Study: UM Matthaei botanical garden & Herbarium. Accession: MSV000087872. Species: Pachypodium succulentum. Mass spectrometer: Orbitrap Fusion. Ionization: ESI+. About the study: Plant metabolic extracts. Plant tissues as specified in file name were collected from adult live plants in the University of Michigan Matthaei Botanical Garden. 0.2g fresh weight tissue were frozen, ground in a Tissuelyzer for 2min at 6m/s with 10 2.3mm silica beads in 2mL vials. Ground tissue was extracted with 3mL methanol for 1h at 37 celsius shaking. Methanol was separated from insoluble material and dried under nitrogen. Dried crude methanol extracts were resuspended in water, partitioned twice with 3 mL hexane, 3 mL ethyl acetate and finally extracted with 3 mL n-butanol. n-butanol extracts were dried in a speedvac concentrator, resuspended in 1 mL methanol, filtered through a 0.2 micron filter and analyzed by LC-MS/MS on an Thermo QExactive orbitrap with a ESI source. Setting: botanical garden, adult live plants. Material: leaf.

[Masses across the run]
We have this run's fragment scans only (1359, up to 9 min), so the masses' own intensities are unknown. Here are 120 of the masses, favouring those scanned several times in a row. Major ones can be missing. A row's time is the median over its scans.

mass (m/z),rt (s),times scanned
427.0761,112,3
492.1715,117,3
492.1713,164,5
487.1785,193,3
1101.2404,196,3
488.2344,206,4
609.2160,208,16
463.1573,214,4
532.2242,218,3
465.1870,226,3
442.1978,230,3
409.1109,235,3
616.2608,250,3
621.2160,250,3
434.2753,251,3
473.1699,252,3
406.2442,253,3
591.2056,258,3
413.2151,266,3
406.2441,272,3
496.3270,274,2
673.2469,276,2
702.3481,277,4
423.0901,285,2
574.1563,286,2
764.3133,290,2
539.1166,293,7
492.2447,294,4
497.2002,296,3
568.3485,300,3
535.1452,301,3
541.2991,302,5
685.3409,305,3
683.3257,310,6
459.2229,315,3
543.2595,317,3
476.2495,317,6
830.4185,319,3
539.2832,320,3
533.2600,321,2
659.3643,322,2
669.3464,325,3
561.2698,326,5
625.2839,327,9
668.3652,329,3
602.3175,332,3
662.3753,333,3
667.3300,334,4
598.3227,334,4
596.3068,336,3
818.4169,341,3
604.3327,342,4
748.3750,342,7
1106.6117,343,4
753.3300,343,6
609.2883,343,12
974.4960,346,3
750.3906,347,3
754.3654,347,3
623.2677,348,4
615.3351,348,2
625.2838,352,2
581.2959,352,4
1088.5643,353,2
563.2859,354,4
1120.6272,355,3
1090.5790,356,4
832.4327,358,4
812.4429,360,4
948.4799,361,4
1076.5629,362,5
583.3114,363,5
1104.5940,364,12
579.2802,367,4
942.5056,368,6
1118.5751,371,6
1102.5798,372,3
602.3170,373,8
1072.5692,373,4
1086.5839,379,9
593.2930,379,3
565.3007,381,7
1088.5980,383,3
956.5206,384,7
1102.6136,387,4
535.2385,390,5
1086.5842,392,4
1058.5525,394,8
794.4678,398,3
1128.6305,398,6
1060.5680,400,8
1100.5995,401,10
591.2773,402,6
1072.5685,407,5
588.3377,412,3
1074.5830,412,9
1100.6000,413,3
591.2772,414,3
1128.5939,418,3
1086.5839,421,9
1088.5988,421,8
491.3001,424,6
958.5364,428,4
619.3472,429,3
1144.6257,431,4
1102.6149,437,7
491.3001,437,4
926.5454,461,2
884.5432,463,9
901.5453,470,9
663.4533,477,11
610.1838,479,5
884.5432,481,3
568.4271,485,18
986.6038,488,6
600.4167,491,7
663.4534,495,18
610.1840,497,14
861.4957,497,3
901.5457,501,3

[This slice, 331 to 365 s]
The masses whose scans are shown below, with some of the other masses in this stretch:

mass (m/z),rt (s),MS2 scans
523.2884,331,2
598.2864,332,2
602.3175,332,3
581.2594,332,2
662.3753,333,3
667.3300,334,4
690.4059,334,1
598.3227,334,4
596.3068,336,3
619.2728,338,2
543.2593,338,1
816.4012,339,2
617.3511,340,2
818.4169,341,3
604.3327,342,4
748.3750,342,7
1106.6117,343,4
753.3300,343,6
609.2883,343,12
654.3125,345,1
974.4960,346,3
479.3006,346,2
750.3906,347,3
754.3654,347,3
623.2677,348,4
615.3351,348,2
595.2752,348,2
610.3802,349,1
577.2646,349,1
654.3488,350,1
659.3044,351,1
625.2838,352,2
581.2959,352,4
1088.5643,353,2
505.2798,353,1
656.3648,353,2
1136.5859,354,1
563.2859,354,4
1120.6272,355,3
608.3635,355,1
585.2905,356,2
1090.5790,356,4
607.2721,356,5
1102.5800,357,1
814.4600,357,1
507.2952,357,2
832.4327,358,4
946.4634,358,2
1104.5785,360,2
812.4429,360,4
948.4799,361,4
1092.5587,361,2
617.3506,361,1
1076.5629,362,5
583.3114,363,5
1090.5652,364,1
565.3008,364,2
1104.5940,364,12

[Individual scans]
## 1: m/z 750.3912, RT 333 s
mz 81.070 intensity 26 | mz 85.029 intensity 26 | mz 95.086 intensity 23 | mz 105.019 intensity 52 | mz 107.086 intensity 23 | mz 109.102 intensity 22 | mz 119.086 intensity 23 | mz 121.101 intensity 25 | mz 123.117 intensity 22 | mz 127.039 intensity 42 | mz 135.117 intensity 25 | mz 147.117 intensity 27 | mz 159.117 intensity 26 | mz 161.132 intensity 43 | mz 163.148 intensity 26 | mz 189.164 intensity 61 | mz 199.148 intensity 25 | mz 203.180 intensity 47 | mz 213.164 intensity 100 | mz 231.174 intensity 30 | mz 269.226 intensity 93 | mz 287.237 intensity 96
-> Best ion formula, uncertain: C35H60NO16+. (p = 0.81).
Fragment ions:
  m/z 81.070 C6H9+
  m/z 85.029 C4H5O2+
  m/z 95.086 C7H11+
  m/z 105.019 C3H5O4+
  m/z 107.086 C8H11+
  m/z 109.102 C8H13+
  m/z 119.086 C9H11+
  m/z 121.101 C9H13+
  m/z 123.117 C9H15+
  m/z 127.039 C6H7O3+
  m/z 135.117 C10H15+
  m/z 147.117 C11H15+
  m/z 159.117 C12H15+
  m/z 161.132 C12H17+
  m/z 163.148 C12H19+
  m/z 189.164 C14H21+
  m/z 199.148 C15H19+
  m/z 203.180 C15H23+
  m/z 213.164 C16H21+
  m/z 231.174 C16H23O+
  m/z 269.226 C20H29+
  m/z 287.237 C20H31O+
Possible structures for C35H56O16 [M+NH4]+ (probability):
  C=CC(C)(CCC=C(C)CCC=C(C)C(O)CC=C(C)COC1OC(CO)C(O)C(O)C1O)OC1OC(COC(=O)CC(=O)O)C(O)C(O)C1O (14%)
  something else (86%)

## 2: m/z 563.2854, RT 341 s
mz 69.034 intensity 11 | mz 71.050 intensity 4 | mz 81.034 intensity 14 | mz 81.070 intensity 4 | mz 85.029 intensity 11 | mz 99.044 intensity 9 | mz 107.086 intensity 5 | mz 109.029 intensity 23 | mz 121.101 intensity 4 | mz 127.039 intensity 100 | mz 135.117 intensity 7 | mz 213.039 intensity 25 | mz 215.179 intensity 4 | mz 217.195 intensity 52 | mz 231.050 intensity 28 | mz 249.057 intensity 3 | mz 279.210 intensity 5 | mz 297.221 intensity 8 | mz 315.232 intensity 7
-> Best ion formula, uncertain: C30H43O10+. (p = 0.84).
Fragment ions:
  m/z 69.034 C4H5O+
  m/z 71.050 C4H7O+
  m/z 81.034 C5H5O+
  m/z 81.070 C6H9+
  m/z 85.029 C4H5O2+
  m/z 99.044 C5H7O2+
  m/z 107.086 C8H11+
  m/z 109.029 C6H5O2+
  m/z 127.039 C6H7O3+
  m/z 135.117 C10H15+
  m/z 213.039 C9H9O6+
  m/z 215.179 C16H23+
  m/z 217.195 C16H25+
  m/z 231.050 C9H11O7+
  m/z 279.210 C21H27+
  m/z 297.221 C21H29O+
  m/z 315.232 C21H31O2+

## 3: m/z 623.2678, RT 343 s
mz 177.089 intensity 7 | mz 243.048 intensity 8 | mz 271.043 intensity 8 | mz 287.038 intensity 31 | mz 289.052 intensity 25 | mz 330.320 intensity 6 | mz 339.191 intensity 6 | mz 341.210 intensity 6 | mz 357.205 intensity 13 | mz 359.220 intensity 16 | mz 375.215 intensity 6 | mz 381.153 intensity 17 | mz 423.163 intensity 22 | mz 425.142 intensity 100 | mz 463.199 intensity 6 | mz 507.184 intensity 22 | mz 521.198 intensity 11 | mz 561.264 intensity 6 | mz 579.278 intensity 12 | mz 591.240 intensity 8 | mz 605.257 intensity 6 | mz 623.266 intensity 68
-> Best ion formula, uncertain: C29H44NaO13+. (p = 0.84).
Fragment ions:
  m/z 177.089 C9H14NaO2+
  m/z 243.048 C8H12NaO7+
  m/z 271.043 C9H12NaO8+
  m/z 287.038 C9H12NaO9+
  m/z 289.052 C9H14NaO9+
  m/z 341.210 C20H30NaO3+
  m/z 425.142 C18H26NaO10+
  m/z 463.199 C24H31O9+
  m/z 507.184 C23H32NaO11+
  m/z 521.198 C24H34NaO11+
  m/z 579.278 C28H44NaO11+
  m/z 591.240 C28H40NaO12+
  m/z 605.257 C29H42NaO12+
  m/z 623.266 precursor

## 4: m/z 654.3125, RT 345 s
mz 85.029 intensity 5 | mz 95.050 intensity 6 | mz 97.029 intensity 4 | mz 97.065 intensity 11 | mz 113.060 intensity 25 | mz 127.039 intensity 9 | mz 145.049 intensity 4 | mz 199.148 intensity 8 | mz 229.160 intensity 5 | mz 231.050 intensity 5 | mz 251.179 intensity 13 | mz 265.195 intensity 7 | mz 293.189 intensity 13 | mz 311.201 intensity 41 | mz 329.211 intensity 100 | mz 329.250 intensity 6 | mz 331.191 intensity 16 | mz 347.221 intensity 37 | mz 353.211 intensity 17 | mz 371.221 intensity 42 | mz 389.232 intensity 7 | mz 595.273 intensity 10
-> C32H48NO13+; most likely C32H44O13 as [M+NH4]+. No structure assigned. (p = 0.93). Likely class: Steroids and steroid derivatives.
Fragment ions:
  m/z 85.029 C4H5O2+
  m/z 95.050 C6H7O+
  m/z 97.065 C6H9O+
  m/z 113.060 C6H9O2+
  m/z 127.039 C6H7O3+
  m/z 199.148 C15H19+
  m/z 229.160 C16H21O+
  m/z 231.050 C9H11O7+
  m/z 251.179 C19H23+
  m/z 265.195 C20H25+
  m/z 293.189 C21H25O+
  m/z 311.201 C21H27O2+
  m/z 329.211 C21H29O3+
  m/z 331.191 C20H27O4+
  m/z 347.221 C21H31O4+
  m/z 353.211 C23H29O3+
  m/z 371.221 C23H31O4+
  m/z 389.232 C23H33O5+
  m/z 595.273 C30H43O12+

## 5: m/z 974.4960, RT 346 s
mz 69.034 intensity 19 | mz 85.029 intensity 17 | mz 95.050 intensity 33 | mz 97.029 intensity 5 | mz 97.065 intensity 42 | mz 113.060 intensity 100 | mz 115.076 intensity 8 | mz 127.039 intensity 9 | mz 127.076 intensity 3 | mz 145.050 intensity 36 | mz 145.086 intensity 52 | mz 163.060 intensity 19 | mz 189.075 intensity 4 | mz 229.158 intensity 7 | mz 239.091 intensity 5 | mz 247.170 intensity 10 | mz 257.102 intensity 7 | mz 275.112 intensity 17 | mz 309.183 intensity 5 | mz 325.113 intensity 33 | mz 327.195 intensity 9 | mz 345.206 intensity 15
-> C47H76NO20+; most likely C47H72O20 as [M+NH4]+. No structure assigned. (p = 1.00). Likely class: Organooxygen compounds.
Fragment ions:
  m/z 69.034 C4H5O+
  m/z 85.029 C4H5O2+
  m/z 95.050 C6H7O+
  m/z 97.029 C5H5O2+
  m/z 97.065 C6H9O+
  m/z 113.060 C6H9O2+
  m/z 115.076 C6H11O2+
  m/z 127.039 C6H7O3+
  m/z 145.050 C6H9O4+
  m/z 145.086 C7H13O3+
  m/z 163.060 C6H11O5+
  m/z 229.158 C16H21O+
  m/z 239.091 C12H15O5+
  m/z 247.170 C16H23O2+
  m/z 257.102 C12H17O6+
  m/z 275.112 C12H19O7+
  m/z 325.113 C12H21O10+
  m/z 327.195 C21H27O3+
  m/z 345.206 C21H29O4+

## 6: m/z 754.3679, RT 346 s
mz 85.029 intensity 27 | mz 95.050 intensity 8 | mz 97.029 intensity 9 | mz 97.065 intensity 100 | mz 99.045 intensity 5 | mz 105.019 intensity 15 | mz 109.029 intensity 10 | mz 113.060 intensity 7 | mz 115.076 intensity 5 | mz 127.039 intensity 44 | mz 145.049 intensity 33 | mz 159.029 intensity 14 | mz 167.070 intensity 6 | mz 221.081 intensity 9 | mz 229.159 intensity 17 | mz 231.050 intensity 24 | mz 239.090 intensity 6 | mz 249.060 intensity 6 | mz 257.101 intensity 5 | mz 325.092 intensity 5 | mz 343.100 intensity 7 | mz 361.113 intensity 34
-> Fragments with one fitting formula: 127.039 C6H7O3+, 115.076 C6H11O2+, 113.060 C6H9O2+, 109.029 C6H5O2+, 105.019 C3H5O4+, 97.065 C6H9O+, 97.029 C5H5O2+, 95.050 C6H7O+, 85.029 C4H5O2+. Tentative formulas, best first: C37H56NO15+, score 0.10.

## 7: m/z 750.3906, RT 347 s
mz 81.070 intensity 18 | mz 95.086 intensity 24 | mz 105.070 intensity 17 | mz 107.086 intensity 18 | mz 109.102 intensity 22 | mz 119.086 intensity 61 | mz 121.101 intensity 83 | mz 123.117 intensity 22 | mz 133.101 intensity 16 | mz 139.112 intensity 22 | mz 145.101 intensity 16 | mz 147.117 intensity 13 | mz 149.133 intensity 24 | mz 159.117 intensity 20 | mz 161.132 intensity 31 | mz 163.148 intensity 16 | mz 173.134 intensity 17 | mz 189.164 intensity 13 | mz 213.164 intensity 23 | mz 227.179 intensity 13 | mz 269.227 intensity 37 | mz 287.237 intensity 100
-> C35H60NO16+; most likely C35H56O16 as [M+NH4]+. No structure assigned. (p = 0.93).
Fragment ions:
  m/z 81.070 C6H9+
  m/z 95.086 C7H11+
  m/z 105.070 C8H9+
  m/z 107.086 C8H11+
  m/z 109.102 C8H13+
  m/z 119.086 C9H11+
  m/z 121.101 C9H13+
  m/z 123.117 C9H15+
  m/z 133.101 C10H13+
  m/z 139.112 C9H15O+
  m/z 145.101 C11H13+
  m/z 147.117 C11H15+
  m/z 149.133 C11H17+
  m/z 159.117 C12H15+
  m/z 161.132 C12H17+
  m/z 163.148 C12H19+
  m/z 173.134 C13H17+
  m/z 189.164 C14H21+
  m/z 213.164 C16H21+
  m/z 227.179 C17H23+
  m/z 269.227 C20H29+
  m/z 287.237 C20H31O+

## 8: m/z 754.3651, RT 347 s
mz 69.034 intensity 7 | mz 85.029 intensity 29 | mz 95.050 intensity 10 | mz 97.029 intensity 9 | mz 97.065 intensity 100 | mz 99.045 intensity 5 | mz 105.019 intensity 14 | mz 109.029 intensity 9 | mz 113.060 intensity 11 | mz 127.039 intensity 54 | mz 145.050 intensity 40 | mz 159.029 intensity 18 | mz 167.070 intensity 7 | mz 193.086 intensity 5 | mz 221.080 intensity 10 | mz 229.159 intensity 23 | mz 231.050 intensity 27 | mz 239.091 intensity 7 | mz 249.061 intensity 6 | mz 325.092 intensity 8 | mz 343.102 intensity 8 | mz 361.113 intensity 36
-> Fragments with one fitting formula: 127.039 C6H7O3+, 113.060 C6H9O2+, 109.029 C6H5O2+, 105.019 C3H5O4+, 99.045 C5H7O2+, 97.065 C6H9O+, 97.029 C5H5O2+, 95.050 C6H7O+, 85.029 C4H5O2+, 69.034 C4H5O+. Tentative formulas, best first: C37H56NO15+, score 0.48.

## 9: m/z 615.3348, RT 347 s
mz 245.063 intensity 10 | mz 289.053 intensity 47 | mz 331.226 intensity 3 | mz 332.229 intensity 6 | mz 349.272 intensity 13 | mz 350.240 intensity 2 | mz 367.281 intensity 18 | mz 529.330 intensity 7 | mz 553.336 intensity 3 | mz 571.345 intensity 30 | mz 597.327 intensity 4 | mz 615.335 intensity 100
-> C29H52NaO12+; most likely C29H52O12 as [M+Na]+. No structure assigned. (p = 0.91).
Fragment ions:
  m/z 245.063 C8H14NaO7+
  m/z 289.053 C9H14NaO9+
  m/z 349.272 C20H38NaO3+
  m/z 367.281 C20H40NaO4+
  m/z 553.336 C28H50NaO9+
  m/z 571.345 C28H52NaO10+
  m/z 597.327 C29H50NaO11+
  m/z 615.335 precursor

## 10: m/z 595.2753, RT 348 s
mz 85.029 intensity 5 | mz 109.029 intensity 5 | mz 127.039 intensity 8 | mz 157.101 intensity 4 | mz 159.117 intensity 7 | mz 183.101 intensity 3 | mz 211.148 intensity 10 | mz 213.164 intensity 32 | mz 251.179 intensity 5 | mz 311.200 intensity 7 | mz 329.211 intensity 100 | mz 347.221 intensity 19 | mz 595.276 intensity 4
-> The ion is C30H43O12+. (p = 0.94).
Fragment ions:
  m/z 85.029 C4H5O2+
  m/z 109.029 C6H5O2+
  m/z 127.039 C6H7O3+
  m/z 159.117 C12H15+
  m/z 211.148 C16H19+
  m/z 213.164 C16H21+
  m/z 251.179 C19H23+
  m/z 311.200 C21H27O2+
  m/z 329.211 C21H29O3+
  m/z 347.221 C21H31O4+
  m/z 595.276 precursor

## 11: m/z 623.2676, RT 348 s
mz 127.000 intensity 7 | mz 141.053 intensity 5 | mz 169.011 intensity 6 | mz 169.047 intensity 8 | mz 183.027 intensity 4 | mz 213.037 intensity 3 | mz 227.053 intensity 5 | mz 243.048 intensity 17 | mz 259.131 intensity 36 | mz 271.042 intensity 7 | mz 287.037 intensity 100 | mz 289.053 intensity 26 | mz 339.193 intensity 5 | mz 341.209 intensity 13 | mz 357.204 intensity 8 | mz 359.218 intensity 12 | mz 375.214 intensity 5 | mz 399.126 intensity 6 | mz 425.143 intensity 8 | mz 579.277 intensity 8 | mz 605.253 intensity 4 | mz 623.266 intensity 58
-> C29H44NaO13+; most likely C29H44O13 as [M+Na]+. No structure assigned. (p = 0.96).
Fragment ions:
  m/z 127.000 C3H4NaO4+
  m/z 141.053 C5H10NaO3+
  m/z 169.011 C5H6NaO5+
  m/z 169.047 C6H10NaO4+
  m/z 227.053 C8H12NaO6+
  m/z 243.048 C8H12NaO7+
  m/z 259.131 C14H20NaO3+
  m/z 271.042 C9H12NaO8+
  m/z 287.037 C9H12NaO9+
  m/z 289.053 C9H14NaO9+
  m/z 339.193 C20H28NaO3+
  m/z 341.209 C20H30NaO3+
  m/z 357.204 C20H30NaO4+
  m/z 359.218 C20H32NaO4+
  m/z 375.214 C20H32NaO5+
  m/z 399.126 C16H24NaO10+
  m/z 579.277 C28H44NaO11+
  m/z 623.266 precursor

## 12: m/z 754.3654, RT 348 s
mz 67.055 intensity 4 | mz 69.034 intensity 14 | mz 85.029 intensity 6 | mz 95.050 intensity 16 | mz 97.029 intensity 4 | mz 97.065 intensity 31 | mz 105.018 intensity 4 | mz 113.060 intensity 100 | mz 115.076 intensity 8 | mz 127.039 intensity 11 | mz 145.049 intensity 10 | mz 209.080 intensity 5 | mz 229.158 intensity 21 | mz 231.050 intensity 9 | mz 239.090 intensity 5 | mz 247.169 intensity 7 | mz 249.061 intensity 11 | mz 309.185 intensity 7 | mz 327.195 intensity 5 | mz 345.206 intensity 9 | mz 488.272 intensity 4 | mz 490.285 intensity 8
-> Fragments with one fitting formula: 115.076 C6H11O2+, 113.060 C6H9O2+, 97.065 C6H9O+, 95.050 C6H7O+, 85.029 C4H5O2+, 69.034 C4H5O+. Tentative formulas, best first: C37H56NO15+, score 0.49.

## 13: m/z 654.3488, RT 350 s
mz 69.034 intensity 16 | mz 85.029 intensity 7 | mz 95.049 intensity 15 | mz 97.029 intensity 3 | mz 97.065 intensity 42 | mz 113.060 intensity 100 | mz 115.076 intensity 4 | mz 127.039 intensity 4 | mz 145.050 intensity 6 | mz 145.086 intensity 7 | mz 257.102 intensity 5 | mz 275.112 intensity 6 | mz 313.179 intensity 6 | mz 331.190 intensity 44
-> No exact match. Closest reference: Boivinide c, COC1CC(OC2CCC3(C=O)C(CCC4C3CCC3(C)C(C5=CC(=O)OC5)CCC43O)C2)OC(C)C1OC1OC(CO)C(O)C(O)C1O ([M+NH4]+ 712.3903), shifted by -58.0419 (-C3H6O). Likely C33H48O12, observed as [M+NH4]+. The formula is firmer than the structure.
Fragment ions:
  m/z 69.034 C4H5O+
  m/z 85.029 C4H5O2+
  m/z 95.049 C6H7O+
  m/z 97.029 C5H5O2+
  m/z 97.065 C6H9O+
  m/z 113.060 C6H9O2+
  m/z 145.086 C7H13O3+
  m/z 257.102 C12H17O6+
  m/z 275.112 C12H19O7+
  m/z 313.179 C20H25O3+
  m/z 331.190 C20H27O4+

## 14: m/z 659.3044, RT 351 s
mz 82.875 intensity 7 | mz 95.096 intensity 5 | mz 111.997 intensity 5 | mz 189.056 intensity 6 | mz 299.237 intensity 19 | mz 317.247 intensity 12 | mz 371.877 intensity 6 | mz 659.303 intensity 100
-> Elutes with scan 13, and the two masses fit one molecule, C33H48O12, as [M+NH4]+ there and [M+Na]+ here. That would make the ion C33H48NaO12+.
Fragment ions:
  m/z 299.237 C21H31O+
  m/z 659.303 precursor

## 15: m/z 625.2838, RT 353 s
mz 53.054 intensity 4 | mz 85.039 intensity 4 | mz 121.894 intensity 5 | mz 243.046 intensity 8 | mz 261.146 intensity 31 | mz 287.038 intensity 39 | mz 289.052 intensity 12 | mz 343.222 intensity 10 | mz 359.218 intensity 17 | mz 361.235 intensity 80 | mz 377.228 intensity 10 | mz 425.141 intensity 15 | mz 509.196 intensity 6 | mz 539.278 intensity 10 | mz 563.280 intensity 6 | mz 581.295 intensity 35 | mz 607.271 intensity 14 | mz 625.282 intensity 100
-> C29H46NaO13+; most likely C29H46O13 as [M+Na]+. No structure assigned. (p = 0.94).
Fragment ions:
  m/z 261.146 C14H22NaO3+
  m/z 287.038 C9H12NaO9+
  m/z 289.052 C9H14NaO9+
  m/z 359.218 C20H32NaO4+
  m/z 361.235 C20H34NaO4+
  m/z 377.228 C20H34NaO5+
  m/z 425.141 C18H26NaO10+
  m/z 581.295 C28H46NaO11+
  m/z 607.271 C29H44NaO12+
  m/z 625.282 precursor

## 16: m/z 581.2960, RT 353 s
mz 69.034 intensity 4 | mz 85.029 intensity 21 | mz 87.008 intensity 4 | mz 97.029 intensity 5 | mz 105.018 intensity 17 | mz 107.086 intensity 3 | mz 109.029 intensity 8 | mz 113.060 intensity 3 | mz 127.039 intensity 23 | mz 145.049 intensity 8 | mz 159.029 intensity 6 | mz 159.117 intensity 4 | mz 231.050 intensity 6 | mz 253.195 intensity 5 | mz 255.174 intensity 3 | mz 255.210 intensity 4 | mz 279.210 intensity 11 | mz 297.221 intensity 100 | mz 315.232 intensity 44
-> The ion is C30H45O11+. (p = 0.99).
Fragment ions:
  m/z 69.034 C4H5O+
  m/z 85.029 C4H5O2+
  m/z 97.029 C5H5O2+
  m/z 105.018 C3H5O4+
  m/z 109.029 C6H5O2+
  m/z 127.039 C6H7O3+
  m/z 145.049 C6H9O4+
  m/z 159.029 C6H7O5+
  m/z 231.050 C9H11O7+
  m/z 253.195 C19H25+
  m/z 279.210 C21H27+
  m/z 297.221 C21H29O+
  m/z 315.232 C21H31O2+

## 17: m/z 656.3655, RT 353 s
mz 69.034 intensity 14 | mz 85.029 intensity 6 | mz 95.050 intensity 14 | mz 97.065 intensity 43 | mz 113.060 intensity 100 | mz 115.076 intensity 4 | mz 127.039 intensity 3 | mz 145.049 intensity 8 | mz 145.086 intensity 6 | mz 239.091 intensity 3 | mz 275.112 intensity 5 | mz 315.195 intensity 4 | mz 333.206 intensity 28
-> Level 3: related to the [M+NH4]+ ion of Boivinide c, COC1CC(OC2CCC3(C=O)C(CCC4C3CCC3(C)C(C5=CC(=O)OC5)CCC43O)C2)OC(C)C1OC1OC(CO)C(O)C(O)C1O, with -C3H4O (-56.0262 Da). That gives C33H50O12 ([M+NH4]+). Treat the relationship as a lead only.
Fragment ions:
  m/z 69.034 C4H5O+
  m/z 85.029 C4H5O2+
  m/z 95.050 C6H7O+
  m/z 97.065 C6H9O+
  m/z 113.060 C6H9O2+
  m/z 145.086 C7H13O3+
  m/z 275.112 C12H19O7+
  m/z 315.195 C20H27O3+
  m/z 333.206 C20H29O4+

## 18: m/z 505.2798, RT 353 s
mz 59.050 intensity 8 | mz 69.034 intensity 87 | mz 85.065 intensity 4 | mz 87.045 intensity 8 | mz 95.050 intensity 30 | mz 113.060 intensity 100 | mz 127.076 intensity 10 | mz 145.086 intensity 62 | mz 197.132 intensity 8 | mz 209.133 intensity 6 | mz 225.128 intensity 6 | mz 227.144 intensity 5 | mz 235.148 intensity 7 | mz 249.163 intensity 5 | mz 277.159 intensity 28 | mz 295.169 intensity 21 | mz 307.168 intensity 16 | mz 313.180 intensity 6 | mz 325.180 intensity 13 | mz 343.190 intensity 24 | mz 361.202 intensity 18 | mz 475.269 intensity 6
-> Level 3: related to the [M+H]+ ion of Periplocymarin, COC1CC(OC2CCC3(C)C4CCC5(C)C(C6=CC(=O)OC6)CCC5(O)C4CCC3(O)C2)OC(C)C1O, with -C2H6 (-30.0470 Da). So [M+H]+ of C28H40O8. Treat the relationship as a lead only.
Fragment ions:
  m/z 59.050 C3H7O+
  m/z 69.034 C4H5O+
  m/z 95.050 C6H7O+
  m/z 113.060 C6H9O2+
  m/z 145.086 C7H13O3+
  m/z 325.180 C21H25O3+
  m/z 343.190 C21H27O4+
  m/z 361.202 C21H29O5+

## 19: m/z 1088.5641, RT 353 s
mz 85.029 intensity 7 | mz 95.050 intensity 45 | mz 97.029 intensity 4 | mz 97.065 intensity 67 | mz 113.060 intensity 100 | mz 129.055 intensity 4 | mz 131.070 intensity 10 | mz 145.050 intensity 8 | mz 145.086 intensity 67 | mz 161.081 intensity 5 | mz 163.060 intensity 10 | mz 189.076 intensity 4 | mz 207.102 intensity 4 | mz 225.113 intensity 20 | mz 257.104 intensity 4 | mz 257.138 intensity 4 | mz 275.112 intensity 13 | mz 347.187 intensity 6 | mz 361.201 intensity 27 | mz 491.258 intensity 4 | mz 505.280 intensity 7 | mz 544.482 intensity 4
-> C53H86NO22+; most likely C53H82O22 as [M+NH4]+. No structure assigned. (p = 0.99).
Fragment ions:
  m/z 85.029 C4H5O2+
  m/z 95.050 C6H7O+
  m/z 97.065 C6H9O+
  m/z 113.060 C6H9O2+
  m/z 131.070 C6H11O3+
  m/z 145.050 C6H9O4+
  m/z 145.086 C7H13O3+
  m/z 161.081 C7H13O4+
  m/z 163.060 C6H11O5+
  m/z 189.076 C8H13O5+
  m/z 207.102 C12H15O3+
  m/z 225.113 C12H17O4+
  m/z 275.112 C12H19O7+
  m/z 347.187 C20H27O5+
  m/z 361.201 C21H29O5+
  m/z 505.280 C28H41O8+
Possible structures for C53H82O22 [M+NH4]+ (probability):
  COC1CC(OC2CCC3(C)C(=CCC4C(=O)OC5COC6(C)OC=C(CCC43)C56)C2)OC(C)C1OC1CC(O)C(OC2CC(O)C(OC3CC(OC)C(OC4OC(CO)C(O)C(O)C4O)C(C)O3)C(C)O2)C(C)O1 (in silico) (8%)
  COC1CC(OC2CC3=CCC4=C5OC6COC7(C)OCC5(CCC4C3(C)CC2O)C67)OC(C)C1OC1CC(O)C(OC2CC(O)C(OC3CC(OC)C(OC4OC(CO)C(O)C(O)C4O)C(C)O3)C(C)O2)C(C)O1 (in silico) (5%)
  something else (87%)

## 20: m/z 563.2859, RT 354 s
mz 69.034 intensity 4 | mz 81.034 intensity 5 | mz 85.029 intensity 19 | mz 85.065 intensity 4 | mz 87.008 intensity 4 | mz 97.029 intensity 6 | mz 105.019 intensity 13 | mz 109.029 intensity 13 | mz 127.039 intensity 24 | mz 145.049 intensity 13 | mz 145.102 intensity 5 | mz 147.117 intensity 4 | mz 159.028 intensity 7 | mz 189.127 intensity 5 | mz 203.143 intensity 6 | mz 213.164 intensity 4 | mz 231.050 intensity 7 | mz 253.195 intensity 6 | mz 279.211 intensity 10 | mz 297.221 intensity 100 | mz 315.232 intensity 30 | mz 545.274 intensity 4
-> The ion is C30H43O10+. (p = 0.94).
Fragment ions:
  m/z 69.034 C4H5O+
  m/z 81.034 C5H5O+
  m/z 85.029 C4H5O2+
  m/z 97.029 C5H5O2+
  m/z 105.019 C3H5O4+
  m/z 109.029 C6H5O2+
  m/z 127.039 C6H7O3+
  m/z 145.049 C6H9O4+
  m/z 145.102 C11H13+
  m/z 147.117 C11H15+
  m/z 159.028 C6H7O5+
  m/z 189.127 C13H17O+
  m/z 203.143 C14H19O+
  m/z 231.050 C9H11O7+
  m/z 253.195 C19H25+
  m/z 279.211 C21H27+
  m/z 297.221 C21H29O+
  m/z 315.232 C21H31O2+
  m/z 545.274 C30H41O9+

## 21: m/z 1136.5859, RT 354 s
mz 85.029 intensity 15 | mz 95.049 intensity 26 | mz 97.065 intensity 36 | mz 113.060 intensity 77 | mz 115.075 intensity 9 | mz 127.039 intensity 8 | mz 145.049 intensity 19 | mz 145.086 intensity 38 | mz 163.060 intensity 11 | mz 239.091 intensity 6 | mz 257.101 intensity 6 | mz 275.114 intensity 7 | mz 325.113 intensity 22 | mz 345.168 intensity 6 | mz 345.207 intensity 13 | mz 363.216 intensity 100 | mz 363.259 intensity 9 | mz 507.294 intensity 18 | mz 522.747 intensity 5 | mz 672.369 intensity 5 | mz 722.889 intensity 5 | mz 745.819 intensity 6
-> C54H90NO24+; most likely C54H86O24 as [M+NH4]+. No structure assigned. (p = 0.84).
Fragment ions:
  m/z 85.029 C4H5O2+
  m/z 95.049 C6H7O+
  m/z 97.065 C6H9O+
  m/z 113.060 C6H9O2+
  m/z 115.075 C6H11O2+
  m/z 127.039 C6H7O3+
  m/z 145.049 C6H9O4+
  m/z 145.086 C7H13O3+
  m/z 163.060 C6H11O5+
  m/z 239.091 C12H15O5+
  m/z 257.101 C12H17O6+
  m/z 275.114 C12H19O7+
  m/z 325.113 C12H21O10+
  m/z 345.168 C20H25O5+
  m/z 345.207 C21H29O4+
  m/z 363.216 C21H31O5+
  m/z 507.294 C28H43O8+

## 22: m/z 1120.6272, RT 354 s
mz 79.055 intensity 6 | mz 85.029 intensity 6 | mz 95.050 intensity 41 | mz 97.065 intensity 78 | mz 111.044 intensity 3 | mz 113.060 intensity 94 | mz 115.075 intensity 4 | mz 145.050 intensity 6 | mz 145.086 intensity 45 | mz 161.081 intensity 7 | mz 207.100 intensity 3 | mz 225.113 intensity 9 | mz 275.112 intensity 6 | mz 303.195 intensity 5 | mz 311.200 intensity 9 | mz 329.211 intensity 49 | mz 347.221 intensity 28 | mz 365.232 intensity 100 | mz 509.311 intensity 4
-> C55H94NO22+; most likely C55H90O22 as [M+NH4]+. No structure assigned. (p = 0.97).
Fragment ions:
  m/z 79.055 C6H7+
  m/z 85.029 C4H5O2+
  m/z 95.050 C6H7O+
  m/z 97.065 C6H9O+
  m/z 113.060 C6H9O2+
  m/z 145.050 C6H9O4+
  m/z 145.086 C7H13O3+
  m/z 161.081 C7H13O4+
  m/z 225.113 C12H17O4+
  m/z 275.112 C12H19O7+
  m/z 303.195 C19H27O3+
  m/z 311.200 C21H27O2+
  m/z 329.211 C21H29O3+
  m/z 347.221 C21H31O4+
  m/z 365.232 C21H33O5+
Possible structures for C55H90O22 [M+NH4]+ (probability):
  COC1CC(OC2CCC3(C)C(CCC45OC(C)C6CC(O)C(=O)C6(C)C(CC43)O5)C2)OC(C)C1OC1CC(OC)C(OC2CC(OC)C(OC3CC(OC)C(OC4OC(CO)C(O)C(O)C4O)C(C)O3)C(C)O2)C(C)O1 (in silico) (8%)
  COC1CC(OOC2CCC3(C)C(CCC45OC(C)C6CCC(=O)C6(C)C(CC43)O5)C2)OC(C)C1OC1CC(OC)C(OC2CC(OC)C(OC3CC(OC)C(OC4OC(CO)C(O)C(O)C4O)C(C)O3)C(C)O2)C(C)O1 (5%)
  something else (87%)

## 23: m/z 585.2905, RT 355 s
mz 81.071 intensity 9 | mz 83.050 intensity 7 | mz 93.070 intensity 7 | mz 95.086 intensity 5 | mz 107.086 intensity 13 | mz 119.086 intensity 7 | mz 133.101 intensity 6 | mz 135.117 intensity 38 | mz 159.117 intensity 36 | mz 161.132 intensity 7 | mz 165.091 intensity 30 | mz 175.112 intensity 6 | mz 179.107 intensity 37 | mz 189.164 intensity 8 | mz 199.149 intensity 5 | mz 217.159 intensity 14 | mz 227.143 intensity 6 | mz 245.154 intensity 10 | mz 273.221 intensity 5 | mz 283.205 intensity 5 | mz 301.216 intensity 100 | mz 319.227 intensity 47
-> The ion is C29H45O12+. (p = 0.99).
Fragment ions:
  m/z 81.071 C6H9+
  m/z 83.050 C5H7O+
  m/z 93.070 C7H9+
  m/z 95.086 C7H11+
  m/z 107.086 C8H11+
  m/z 119.086 C9H11+
  m/z 133.101 C10H13+
  m/z 135.117 C10H15+
  m/z 159.117 C12H15+
  m/z 161.132 C12H17+
  m/z 165.091 C10H13O2+
  m/z 175.112 C12H15O+
  m/z 179.107 C11H15O2+
  m/z 189.164 C14H21+
  m/z 199.149 C15H19+
  m/z 217.159 C15H21O+
  m/z 227.143 C16H19O+
  m/z 245.154 C16H21O2+
  m/z 273.221 C19H29O+
  m/z 283.205 C20H27O+
  m/z 301.216 C20H29O2+
  m/z 319.227 C20H31O3+

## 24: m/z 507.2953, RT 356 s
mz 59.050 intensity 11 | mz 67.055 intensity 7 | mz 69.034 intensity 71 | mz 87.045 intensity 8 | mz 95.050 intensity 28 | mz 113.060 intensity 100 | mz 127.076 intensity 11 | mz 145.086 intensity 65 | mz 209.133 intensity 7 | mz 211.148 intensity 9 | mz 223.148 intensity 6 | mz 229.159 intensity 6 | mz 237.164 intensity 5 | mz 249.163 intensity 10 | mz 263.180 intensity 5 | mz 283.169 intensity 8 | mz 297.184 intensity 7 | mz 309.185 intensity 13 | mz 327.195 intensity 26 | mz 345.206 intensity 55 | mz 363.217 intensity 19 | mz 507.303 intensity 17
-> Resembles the [M+H]+ spectrum of Periplocymarin (COC1CC(OC2CCC3(C)C4CCC5(C)C(C6=CC(=O)OC6)CCC5(O)C4CCC3(O)C2)OC(C)C1O, m/z 535.3265); the precursor differs by -C2H4. That gives C28H42O8 ([M+H]+). The formula is firmer than the structure.
Fragment ions:
  m/z 59.050 C3H7O+
  m/z 67.055 C5H7+
  m/z 69.034 C4H5O+
  m/z 95.050 C6H7O+
  m/z 113.060 C6H9O2+
  m/z 145.086 C7H13O3+
  m/z 327.195 C21H27O3+
  m/z 345.206 C21H29O4+
  m/z 363.217 C21H31O5+

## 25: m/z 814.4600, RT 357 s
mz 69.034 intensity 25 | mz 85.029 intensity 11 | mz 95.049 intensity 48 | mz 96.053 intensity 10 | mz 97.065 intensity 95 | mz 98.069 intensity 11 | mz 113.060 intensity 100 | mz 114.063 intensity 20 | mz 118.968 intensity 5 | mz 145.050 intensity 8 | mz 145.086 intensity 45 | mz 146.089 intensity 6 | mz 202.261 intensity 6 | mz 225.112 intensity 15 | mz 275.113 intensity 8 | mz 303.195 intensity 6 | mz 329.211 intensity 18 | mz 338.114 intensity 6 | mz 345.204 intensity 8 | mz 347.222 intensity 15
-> C41H68NO15+; most likely C41H64O15 as [M+NH4]+. No structure assigned. (p = 0.96).
Fragment ions:
  m/z 69.034 C4H5O+
  m/z 85.029 C4H5O2+
  m/z 95.049 C6H7O+
  m/z 97.065 C6H9O+
  m/z 113.060 C6H9O2+
  m/z 145.050 C6H9O4+
  m/z 145.086 C7H13O3+
  m/z 225.112 C12H17O4+
  m/z 275.113 C12H19O7+
  m/z 303.195 C19H27O3+
  m/z 329.211 C21H29O3+
  m/z 347.222 C21H31O4+

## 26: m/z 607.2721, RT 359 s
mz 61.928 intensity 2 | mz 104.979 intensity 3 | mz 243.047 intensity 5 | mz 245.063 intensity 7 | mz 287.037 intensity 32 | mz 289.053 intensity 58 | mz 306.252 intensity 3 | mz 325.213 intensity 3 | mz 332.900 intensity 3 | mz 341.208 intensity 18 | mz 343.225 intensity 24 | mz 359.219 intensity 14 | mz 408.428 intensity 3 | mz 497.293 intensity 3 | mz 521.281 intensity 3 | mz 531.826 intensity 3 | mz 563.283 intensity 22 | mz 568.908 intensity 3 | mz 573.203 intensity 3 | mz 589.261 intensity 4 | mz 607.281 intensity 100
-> Mass differences fit CO2 to 563.283. Tentative formulas, best first: C29H44NaO12+, score 0.36.

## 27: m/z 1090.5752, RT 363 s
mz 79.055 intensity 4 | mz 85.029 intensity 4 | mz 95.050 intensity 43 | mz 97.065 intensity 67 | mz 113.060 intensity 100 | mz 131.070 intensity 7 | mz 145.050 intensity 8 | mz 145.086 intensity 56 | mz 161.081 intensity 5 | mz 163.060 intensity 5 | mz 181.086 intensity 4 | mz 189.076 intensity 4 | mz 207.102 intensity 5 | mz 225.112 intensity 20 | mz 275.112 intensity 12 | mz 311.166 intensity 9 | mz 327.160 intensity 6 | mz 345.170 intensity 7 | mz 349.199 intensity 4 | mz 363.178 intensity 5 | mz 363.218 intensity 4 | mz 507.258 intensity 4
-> C53H88NO22+; most likely C53H84O22 as [M+NH4]+. No structure assigned. (p = 0.98).
Fragment ions:
  m/z 85.029 C4H5O2+
  m/z 95.050 C6H7O+
  m/z 97.065 C6H9O+
  m/z 113.060 C6H9O2+
  m/z 131.070 C6H11O3+
  m/z 145.050 C6H9O4+
  m/z 145.086 C7H13O3+
  m/z 161.081 C7H13O4+
  m/z 163.060 C6H11O5+
  m/z 181.086 C10H13O3+
  m/z 207.102 C12H15O3+
  m/z 225.112 C12H17O4+
  m/z 275.112 C12H19O7+
  m/z 311.166 C20H23O3+
  m/z 327.160 C20H23O4+
  m/z 345.170 C20H25O5+

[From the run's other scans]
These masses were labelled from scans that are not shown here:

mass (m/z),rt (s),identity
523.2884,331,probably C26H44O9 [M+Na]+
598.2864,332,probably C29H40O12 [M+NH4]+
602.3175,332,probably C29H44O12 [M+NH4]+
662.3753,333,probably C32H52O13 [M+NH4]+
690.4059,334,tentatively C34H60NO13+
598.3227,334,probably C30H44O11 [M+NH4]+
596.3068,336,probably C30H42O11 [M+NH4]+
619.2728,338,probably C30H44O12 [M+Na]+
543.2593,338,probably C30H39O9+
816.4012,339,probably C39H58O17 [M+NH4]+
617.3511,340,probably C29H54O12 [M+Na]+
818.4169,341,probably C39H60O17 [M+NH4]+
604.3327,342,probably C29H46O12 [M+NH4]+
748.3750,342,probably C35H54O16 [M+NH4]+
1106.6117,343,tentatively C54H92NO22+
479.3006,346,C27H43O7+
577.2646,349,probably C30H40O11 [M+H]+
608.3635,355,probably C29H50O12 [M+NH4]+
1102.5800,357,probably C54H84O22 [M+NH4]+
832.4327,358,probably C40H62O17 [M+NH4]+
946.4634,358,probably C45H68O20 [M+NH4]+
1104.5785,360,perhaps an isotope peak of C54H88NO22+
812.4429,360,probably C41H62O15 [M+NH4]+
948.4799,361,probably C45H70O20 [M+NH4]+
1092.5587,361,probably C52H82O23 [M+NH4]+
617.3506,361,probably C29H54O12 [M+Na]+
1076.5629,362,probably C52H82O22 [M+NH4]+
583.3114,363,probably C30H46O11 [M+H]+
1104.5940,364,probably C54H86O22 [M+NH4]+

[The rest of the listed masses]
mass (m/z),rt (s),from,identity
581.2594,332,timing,probably [M+H]+ of the molecule that gives 598.2864 (C29H40O12)
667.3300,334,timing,probably [M+Na]+ of the molecule that gives 662.3753 (C32H52O13)
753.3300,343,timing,probably [M+Na]+ of the molecule that gives 748.3750 (C35H54O16)
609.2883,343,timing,probably [M+Na]+ of the molecule that gives 604.3327 (C29H46O12)
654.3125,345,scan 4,probably C32H44O13 [M+NH4]+
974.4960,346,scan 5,probably C47H72O20 [M+NH4]+
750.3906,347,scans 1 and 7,probably C35H56O16 [M+NH4]+
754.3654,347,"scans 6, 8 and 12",unlabelled
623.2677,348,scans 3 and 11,probably C29H44O13 [M+Na]+
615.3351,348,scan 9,probably C29H52O12 [M+Na]+
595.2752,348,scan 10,C30H43O12+
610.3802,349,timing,probably [M+NH4]+ of the molecule that gives 615.3351 (C29H52O12)
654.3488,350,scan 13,probably C33H48O12 [M+NH4]+
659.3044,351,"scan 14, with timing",probably [M+Na]+ of the molecule that gives 654.3488 (C33H48O12)
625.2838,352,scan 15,probably C29H46O13 [M+Na]+
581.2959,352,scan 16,C30H45O11+
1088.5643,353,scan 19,probably C53H82O22 [M+NH4]+
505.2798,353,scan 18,probably C28H40O8 [M+H]+
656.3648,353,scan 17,probably C33H50O12 [M+NH4]+
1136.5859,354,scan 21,probably C54H86O24 [M+NH4]+
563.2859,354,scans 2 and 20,tentatively C30H43O10+
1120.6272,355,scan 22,probably C55H90O22 [M+NH4]+
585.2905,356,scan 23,C29H45O12+
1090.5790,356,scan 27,probably C53H84O22 [M+NH4]+
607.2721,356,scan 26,unlabelled
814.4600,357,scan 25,probably C41H64O15 [M+NH4]+
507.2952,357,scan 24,probably C28H42O8 [M+H]+
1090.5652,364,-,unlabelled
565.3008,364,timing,probably [M+H-H2O]+ of the molecule that gives 583.3114 (C30H46O11)

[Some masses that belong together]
- At 332 s, 2 masses probably come from one molecule, C29H40O12: 598.2864 [M+NH4]+ and 581.2594 [M+H]+.
- At 333 s, 2 masses probably come from one molecule, C32H52O13: 662.3753 [M+NH4]+ and 667.3300 [M+Na]+.
- At 342 s, 2 masses probably come from one molecule, C29H46O12: 604.3327 [M+NH4]+ and 609.2883 [M+Na]+.
- At 342 s, 2 masses probably come from one molecule, C35H54O16: 748.3750 [M+NH4]+ and 753.3300 [M+Na]+.
- At 348 s, 2 masses probably come from one molecule, C29H52O12: 615.3351 [M+Na]+ and 610.3802 [M+NH4]+.
- At 350 s, 2 masses probably come from one molecule, C33H48O12: 654.3488 [M+NH4]+ and 659.3044 [M+Na]+.
- At 363 s, 2 masses probably come from one molecule, C30H46O11: 583.3114 [M+H]+ and 565.3008 [M+H-H2O]+.